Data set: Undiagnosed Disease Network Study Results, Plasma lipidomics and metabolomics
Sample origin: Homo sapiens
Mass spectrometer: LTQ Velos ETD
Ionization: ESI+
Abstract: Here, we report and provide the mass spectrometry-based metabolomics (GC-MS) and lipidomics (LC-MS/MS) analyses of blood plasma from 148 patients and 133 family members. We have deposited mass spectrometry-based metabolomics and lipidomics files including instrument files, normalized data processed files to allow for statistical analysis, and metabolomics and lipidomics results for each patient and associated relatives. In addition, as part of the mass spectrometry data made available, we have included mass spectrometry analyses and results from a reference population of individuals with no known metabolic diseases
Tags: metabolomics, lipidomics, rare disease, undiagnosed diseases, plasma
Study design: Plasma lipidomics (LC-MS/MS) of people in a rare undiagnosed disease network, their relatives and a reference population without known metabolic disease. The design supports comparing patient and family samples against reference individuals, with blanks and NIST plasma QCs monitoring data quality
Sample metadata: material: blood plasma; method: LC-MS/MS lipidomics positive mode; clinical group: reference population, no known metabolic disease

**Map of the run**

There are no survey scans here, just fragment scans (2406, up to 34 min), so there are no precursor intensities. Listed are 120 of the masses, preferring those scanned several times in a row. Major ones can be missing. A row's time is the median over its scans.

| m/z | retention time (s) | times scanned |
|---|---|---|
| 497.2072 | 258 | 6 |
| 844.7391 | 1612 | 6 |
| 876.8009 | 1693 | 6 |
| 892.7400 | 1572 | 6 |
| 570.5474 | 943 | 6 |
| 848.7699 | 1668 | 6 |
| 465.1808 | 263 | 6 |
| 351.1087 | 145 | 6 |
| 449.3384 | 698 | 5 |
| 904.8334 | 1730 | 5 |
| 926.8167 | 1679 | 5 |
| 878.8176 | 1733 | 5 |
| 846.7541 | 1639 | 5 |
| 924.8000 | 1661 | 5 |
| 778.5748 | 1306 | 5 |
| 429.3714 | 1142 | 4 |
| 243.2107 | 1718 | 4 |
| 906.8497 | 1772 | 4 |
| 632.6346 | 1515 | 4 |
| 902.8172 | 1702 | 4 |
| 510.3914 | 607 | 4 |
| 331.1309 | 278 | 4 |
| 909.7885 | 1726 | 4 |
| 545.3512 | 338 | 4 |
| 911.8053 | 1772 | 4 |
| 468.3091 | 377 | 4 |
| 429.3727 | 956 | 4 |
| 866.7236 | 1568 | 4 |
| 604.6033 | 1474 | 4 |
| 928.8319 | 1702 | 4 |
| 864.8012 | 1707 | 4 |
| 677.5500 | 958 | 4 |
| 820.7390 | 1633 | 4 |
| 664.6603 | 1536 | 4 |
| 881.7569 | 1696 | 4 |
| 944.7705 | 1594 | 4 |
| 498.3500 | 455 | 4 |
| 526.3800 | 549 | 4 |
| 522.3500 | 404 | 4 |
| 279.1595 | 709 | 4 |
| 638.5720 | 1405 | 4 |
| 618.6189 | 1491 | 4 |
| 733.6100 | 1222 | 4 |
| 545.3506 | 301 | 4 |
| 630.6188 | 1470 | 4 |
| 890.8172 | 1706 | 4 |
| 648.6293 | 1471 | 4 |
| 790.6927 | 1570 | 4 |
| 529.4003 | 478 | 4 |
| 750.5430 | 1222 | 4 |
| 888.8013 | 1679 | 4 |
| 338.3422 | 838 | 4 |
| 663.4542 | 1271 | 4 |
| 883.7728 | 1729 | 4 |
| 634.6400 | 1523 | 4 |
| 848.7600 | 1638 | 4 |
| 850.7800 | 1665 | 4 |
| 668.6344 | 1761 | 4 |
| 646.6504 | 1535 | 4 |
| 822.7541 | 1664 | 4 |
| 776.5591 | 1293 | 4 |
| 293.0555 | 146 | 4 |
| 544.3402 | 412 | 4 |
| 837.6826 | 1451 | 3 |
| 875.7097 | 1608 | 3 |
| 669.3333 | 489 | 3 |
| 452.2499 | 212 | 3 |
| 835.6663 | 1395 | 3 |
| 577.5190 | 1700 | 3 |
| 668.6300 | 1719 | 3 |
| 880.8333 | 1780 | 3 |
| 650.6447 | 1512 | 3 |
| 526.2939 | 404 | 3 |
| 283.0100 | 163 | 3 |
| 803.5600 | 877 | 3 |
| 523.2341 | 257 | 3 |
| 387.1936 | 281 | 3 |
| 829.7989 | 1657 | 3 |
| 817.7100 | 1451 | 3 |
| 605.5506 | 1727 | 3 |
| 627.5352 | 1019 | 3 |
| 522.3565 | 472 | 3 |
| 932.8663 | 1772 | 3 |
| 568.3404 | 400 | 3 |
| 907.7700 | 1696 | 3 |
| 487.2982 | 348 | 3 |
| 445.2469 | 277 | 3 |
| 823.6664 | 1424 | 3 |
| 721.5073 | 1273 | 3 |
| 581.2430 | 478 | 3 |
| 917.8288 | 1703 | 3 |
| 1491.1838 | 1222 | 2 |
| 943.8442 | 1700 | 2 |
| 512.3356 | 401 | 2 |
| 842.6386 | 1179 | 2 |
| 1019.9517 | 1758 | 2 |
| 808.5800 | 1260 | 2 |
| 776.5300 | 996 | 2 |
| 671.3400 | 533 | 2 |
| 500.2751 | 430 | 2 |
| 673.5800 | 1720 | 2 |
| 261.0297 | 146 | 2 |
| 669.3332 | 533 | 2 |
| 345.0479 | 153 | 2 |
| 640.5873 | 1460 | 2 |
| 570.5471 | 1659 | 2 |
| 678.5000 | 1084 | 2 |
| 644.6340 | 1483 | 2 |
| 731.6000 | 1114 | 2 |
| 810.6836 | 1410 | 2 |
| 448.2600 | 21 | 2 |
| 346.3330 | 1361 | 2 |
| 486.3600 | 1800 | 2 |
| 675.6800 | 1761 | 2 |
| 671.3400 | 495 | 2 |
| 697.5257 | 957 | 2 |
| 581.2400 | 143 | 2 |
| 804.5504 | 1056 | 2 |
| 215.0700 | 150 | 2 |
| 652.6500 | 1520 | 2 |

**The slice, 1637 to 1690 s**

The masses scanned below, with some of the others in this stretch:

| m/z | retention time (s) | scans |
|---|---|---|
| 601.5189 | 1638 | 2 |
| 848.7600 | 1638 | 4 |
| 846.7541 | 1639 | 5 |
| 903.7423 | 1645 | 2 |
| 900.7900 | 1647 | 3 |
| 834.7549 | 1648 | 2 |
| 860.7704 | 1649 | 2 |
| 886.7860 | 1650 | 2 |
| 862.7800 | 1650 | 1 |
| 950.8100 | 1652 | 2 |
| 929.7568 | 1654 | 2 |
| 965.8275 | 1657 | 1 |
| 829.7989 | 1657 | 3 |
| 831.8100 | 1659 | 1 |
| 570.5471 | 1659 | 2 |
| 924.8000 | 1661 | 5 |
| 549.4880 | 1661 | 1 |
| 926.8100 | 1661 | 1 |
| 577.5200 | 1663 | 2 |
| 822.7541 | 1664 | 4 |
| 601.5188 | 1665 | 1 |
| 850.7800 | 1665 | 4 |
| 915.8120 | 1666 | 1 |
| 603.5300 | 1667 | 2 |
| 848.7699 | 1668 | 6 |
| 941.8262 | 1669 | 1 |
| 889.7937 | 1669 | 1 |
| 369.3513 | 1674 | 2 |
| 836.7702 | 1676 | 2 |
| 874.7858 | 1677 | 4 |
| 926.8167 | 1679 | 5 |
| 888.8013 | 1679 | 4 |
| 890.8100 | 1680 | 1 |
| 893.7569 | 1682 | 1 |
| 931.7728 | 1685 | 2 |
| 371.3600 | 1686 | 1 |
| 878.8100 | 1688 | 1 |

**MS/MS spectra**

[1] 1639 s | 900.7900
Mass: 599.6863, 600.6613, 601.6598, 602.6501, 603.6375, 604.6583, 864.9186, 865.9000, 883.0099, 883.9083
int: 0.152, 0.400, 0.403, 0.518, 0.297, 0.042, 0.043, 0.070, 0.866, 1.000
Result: Tentative composition C57H104NO6+. The selected precursor is its M+2 isotope peak.

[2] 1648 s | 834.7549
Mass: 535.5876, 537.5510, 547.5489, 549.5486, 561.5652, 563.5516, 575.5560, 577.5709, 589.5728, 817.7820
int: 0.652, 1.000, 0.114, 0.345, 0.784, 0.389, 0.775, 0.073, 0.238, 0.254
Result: Tentative composition C52H100NO6+. A better scan would help confirm this.

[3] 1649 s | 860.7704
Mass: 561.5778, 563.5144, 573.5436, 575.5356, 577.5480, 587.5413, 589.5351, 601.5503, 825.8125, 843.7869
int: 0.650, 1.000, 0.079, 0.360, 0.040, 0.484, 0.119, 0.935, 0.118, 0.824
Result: Ion formula C54H102NO6+; adduct and structure open. A better scan would help confirm this.

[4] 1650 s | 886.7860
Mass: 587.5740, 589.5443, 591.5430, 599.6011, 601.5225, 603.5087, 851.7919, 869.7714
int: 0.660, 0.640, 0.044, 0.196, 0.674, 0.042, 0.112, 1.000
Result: Ion formula C56H104NO6+; adduct and structure open.
Assigned peaks:
  587.5740 C40H75O2+
  589.5443 C38H71NO3+•
  601.5225 C39H69O4+

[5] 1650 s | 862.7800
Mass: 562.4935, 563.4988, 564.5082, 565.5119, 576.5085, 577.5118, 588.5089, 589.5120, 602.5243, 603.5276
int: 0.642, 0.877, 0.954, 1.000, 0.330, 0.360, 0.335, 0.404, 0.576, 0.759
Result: Tentative composition C54H102NO6+. The selected precursor is its M+2 isotope peak.

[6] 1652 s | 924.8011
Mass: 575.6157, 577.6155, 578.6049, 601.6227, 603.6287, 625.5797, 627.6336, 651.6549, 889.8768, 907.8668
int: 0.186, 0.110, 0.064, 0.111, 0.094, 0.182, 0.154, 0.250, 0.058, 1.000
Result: Tentative composition C59H106NO6+. Much of the strong signal is not assigned to this ion.

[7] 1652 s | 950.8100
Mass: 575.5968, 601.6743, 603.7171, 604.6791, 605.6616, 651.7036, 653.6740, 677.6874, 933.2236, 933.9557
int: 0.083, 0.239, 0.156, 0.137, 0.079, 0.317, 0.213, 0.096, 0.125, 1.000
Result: Ion formula C61H106NO6+; adduct and structure open. The selected precursor is its M+2 isotope peak.

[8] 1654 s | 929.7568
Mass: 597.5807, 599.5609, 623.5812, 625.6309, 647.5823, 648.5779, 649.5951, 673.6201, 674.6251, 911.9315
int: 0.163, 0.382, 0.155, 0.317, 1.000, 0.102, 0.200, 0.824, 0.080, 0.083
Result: Ion formula C59H102NaO6+; adduct and structure open. A better scan would help confirm this.

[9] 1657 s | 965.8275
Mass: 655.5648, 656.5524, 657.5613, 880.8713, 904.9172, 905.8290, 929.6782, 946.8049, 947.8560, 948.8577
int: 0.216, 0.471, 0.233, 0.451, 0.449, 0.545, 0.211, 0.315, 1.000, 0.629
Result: Tentative composition C61H109N2O6+. Another ion of the same compound would help confirm this.

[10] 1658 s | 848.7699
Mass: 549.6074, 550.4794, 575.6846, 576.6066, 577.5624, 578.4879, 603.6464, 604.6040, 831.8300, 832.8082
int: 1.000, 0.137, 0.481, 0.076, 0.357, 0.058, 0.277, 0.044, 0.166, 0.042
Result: Tentative composition C53H102NO6+.

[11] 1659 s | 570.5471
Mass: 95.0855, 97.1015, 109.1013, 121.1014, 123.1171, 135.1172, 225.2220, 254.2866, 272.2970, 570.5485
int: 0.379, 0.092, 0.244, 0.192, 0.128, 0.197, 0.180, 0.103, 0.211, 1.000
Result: Small ions: 135.1172 C10H15+, 123.1171 C9H15+, 121.1014 C9H13+, 109.1013 C8H13+, 97.1015 C7H13+, 95.0855 C7H11+.

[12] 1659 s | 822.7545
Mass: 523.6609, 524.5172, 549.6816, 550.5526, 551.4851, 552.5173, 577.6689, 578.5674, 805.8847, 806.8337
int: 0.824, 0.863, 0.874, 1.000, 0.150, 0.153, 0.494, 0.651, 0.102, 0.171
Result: Tentative composition C51H100NO6+.

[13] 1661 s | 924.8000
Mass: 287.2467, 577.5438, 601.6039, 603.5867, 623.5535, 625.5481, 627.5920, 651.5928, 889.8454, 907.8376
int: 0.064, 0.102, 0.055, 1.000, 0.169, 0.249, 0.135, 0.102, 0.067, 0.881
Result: Tentative composition C59H106NO6+.
Assigned peaks:
  603.5867 C44H75+
  627.5920 C39H79O5+
  651.5928 C41H79O5+

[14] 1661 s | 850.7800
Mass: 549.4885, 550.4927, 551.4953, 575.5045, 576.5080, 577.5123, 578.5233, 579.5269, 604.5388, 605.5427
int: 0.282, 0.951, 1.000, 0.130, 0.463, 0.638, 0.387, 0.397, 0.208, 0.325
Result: Tentative composition C53H102NO6+. The selected precursor is its M+2 isotope peak.

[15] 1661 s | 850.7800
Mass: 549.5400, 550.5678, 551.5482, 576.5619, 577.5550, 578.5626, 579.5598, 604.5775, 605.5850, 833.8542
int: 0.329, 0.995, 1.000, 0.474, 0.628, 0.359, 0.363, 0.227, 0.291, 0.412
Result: Tentative composition C53H102NO6+. The selected precursor is its M+2 isotope peak.

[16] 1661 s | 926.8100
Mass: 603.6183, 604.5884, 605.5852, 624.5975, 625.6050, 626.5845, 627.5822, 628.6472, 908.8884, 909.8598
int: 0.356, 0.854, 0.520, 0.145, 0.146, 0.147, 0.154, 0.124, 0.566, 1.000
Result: Ion formula C59H106NO6+; adduct and structure open. The selected precursor is its M+2 isotope peak.

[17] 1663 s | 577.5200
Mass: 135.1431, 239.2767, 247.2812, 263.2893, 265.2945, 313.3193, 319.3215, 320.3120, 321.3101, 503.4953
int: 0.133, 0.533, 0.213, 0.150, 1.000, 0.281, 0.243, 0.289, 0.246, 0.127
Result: Ion formula C37H69O4+; adduct and structure open. A better scan would help confirm this.

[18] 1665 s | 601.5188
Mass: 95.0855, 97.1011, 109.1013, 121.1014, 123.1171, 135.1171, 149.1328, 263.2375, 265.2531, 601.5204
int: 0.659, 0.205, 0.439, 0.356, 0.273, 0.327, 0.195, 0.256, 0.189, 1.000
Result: Tentative composition C39H69O4+.
Assigned peaks:
  95.0855 C7H11+
  97.1011 C7H13+
  109.1013 C8H13+
  121.1014 C9H13+
  123.1171 C9H15+
  135.1171 C10H15+
  149.1328 C11H17+
  263.2375 C18H31O+
  265.2531 C18H33O+
  601.5204 C39H69O4+ precursor

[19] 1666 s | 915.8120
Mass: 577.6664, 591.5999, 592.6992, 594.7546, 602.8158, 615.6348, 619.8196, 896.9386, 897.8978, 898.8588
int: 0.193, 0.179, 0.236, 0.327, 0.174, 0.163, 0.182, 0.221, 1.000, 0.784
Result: Tentative composition C57H107N2O6+. Another ion of the same compound would help confirm this.

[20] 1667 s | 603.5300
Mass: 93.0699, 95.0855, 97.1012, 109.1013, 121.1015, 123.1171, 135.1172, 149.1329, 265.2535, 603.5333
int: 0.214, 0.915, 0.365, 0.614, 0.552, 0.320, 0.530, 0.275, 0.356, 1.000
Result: Tentative formulas, best first: C34H71N2O6+ 0.66. If C34H71N2O6+: assigned ions: 265.2535 C18H33O+, 149.1329 C11H17+, 135.1172 C10H15+, 123.1171 C9H15+, 121.1015 C9H13+, 109.1013 C8H13+, 97.1012 C7H13+, 95.0855 C7H11+, 93.0699 C7H9+.

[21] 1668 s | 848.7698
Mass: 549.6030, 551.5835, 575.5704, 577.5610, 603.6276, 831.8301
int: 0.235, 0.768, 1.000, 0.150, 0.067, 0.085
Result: Ion formula C53H102NO6+; adduct and structure open. A better scan would help confirm this.

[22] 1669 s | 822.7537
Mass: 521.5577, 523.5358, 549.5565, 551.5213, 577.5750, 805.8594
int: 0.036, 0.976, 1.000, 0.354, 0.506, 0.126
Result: Ion formula C51H100NO6+; adduct and structure open. A better scan would help confirm this.

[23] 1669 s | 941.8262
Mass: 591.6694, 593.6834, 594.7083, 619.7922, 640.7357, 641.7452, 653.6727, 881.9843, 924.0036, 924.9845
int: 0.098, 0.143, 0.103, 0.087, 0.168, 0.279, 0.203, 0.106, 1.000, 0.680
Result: Ion formula C59H109N2O6+; adduct and structure open. Another ion of the same compound would help confirm this.

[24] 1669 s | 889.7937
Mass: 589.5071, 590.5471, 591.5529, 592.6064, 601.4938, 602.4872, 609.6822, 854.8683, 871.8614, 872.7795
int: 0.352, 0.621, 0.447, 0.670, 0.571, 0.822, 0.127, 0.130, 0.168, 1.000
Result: Tentative composition C55H105N2O6+. Another ion of the same compound would help confirm this.

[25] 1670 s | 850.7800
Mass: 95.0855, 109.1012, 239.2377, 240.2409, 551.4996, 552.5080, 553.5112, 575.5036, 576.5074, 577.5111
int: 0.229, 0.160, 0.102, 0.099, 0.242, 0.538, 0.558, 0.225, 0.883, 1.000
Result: Ion formula C53H102NO6+; adduct and structure open. The selected precursor is its M+2 isotope peak.

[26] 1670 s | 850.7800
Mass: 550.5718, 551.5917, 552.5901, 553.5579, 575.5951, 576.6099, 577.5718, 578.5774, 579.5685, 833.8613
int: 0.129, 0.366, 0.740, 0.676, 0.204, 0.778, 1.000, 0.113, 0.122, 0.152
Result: Tentative composition C53H102NO6+. The selected precursor is its M+2 isotope peak.

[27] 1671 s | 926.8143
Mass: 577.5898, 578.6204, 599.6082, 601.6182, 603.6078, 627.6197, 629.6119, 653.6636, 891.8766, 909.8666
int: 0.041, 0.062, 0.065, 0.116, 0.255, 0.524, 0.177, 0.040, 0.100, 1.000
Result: Ion formula C59H108NO6+; adduct and structure open. A better scan would help confirm this. Much of the strong signal is not assigned to this ion.

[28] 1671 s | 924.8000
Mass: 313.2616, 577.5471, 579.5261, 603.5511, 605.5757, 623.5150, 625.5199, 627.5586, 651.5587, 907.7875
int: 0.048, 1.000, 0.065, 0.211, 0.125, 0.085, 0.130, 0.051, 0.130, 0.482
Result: Ion formula C59H106NO6+; adduct and structure open. A better scan would help confirm this.

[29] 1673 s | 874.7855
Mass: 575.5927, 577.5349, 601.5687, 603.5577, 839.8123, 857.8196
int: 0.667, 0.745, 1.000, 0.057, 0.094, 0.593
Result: Ion formula C55H104NO6+; adduct and structure open. A better scan would help confirm this.

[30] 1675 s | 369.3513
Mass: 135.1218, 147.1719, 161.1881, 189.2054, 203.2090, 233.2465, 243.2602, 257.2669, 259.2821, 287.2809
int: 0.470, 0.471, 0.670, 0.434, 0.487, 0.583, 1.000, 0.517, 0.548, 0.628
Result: Tentative composition C27H45+. A better scan would help confirm this. Much of the strong signal is not assigned to this ion.

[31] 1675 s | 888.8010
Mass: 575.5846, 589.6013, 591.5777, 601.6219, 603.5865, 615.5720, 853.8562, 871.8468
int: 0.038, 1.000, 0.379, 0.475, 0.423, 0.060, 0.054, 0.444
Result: Ion formula C56H106NO6+; adduct and structure open. A better scan would help confirm this.

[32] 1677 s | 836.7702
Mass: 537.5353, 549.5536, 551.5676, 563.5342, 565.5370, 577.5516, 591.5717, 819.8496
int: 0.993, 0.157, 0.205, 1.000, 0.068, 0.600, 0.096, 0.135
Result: Tentative composition C52H102NO6+. A better scan would help confirm this.

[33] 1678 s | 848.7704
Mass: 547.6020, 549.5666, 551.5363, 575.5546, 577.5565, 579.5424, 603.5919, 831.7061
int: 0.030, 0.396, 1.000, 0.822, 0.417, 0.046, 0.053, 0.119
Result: Ion formula C53H102NO6+; adduct and structure open. A better scan would help confirm this.

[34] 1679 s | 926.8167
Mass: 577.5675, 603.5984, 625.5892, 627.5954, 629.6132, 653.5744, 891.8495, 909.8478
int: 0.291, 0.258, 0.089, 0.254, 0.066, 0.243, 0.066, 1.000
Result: Tentative composition C59H108NO6+.

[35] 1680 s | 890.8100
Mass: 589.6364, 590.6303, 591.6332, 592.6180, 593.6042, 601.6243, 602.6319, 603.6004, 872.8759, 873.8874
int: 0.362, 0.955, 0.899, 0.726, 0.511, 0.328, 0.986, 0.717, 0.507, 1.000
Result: Tentative composition C56H106NO6+. The selected precursor is its M+2 isotope peak.

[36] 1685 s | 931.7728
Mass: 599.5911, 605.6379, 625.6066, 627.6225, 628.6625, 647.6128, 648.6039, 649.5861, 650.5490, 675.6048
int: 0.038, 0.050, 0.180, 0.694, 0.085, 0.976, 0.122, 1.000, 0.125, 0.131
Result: Ion formula C59H104NaO6+; adduct and structure open. A better scan would help confirm this.

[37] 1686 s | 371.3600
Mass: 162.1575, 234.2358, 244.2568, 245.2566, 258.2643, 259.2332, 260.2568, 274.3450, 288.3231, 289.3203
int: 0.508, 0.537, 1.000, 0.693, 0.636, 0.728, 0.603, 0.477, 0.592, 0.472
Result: No confident match or formula.

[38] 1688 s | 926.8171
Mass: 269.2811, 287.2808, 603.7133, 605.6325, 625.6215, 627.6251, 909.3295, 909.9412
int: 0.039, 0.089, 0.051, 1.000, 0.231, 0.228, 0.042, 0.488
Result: Tentative composition C59H108NO6+.

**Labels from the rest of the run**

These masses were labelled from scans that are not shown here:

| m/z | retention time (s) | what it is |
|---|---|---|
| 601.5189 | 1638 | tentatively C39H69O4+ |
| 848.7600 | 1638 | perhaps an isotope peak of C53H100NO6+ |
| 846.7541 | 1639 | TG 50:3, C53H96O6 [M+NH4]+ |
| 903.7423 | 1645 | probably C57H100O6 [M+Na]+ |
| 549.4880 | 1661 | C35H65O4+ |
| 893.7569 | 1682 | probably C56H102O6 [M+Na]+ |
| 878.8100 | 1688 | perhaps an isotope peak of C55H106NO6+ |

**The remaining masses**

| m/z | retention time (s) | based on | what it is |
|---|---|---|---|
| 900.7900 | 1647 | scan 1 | perhaps an isotope peak of C57H104NO6+ |
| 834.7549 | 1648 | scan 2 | tentatively C52H100NO6+ |
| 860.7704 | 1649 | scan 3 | probably C54H102NO6+ |
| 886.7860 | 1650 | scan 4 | C56H104NO6+ |
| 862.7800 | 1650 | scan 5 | perhaps an isotope peak of C54H102NO6+ |
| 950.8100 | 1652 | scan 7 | perhaps an isotope peak of C61H106NO6+ |
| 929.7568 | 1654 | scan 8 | probably C59H102NaO6+ |
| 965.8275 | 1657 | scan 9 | tentatively C61H109N2O6+ |
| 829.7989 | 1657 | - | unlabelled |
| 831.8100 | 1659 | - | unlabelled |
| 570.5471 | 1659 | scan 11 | unlabelled |
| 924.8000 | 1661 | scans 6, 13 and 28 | tentatively C59H106NO6+ (the spectrum may be mixed) |
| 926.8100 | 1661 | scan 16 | perhaps an isotope peak of C59H106NO6+ |
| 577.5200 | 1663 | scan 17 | probably C37H69O4+ |
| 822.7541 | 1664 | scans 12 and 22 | tentatively C51H100NO6+ |
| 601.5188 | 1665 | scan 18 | tentatively C39H69O4+ |
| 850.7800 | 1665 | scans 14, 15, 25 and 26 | perhaps an isotope peak of C53H102NO6+ |
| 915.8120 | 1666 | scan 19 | tentatively C57H107N2O6+ |
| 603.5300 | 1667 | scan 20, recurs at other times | unlabelled (perhaps background, or a peak's tail) |
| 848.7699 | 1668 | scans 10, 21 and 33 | tentatively C53H102NO6+ |
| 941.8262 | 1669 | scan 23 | probably C59H109N2O6+ |
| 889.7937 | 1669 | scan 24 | tentatively C55H105N2O6+ |
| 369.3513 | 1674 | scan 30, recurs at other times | tentatively C27H45+ (the spectrum may be mixed) (perhaps background, or a peak's tail) |
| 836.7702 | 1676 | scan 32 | tentatively C52H102NO6+ |
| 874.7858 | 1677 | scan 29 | probably C55H104NO6+ |
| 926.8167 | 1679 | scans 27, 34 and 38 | probably C59H108NO6+ (the spectrum may be mixed) |
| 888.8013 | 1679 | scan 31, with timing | probably [M+NH4]+ of the molecule that gives 893.7569 (C56H102O6) |
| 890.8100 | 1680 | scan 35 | perhaps an isotope peak of C56H106NO6+ |
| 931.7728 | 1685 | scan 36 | probably C59H104NaO6+ |
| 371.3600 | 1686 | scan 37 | unlabelled |

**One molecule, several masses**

- At 1682 s, 2 masses probably come from one molecule, C56H102O6: 893.7569 [M+Na]+ and 888.8013 [M+NH4]+.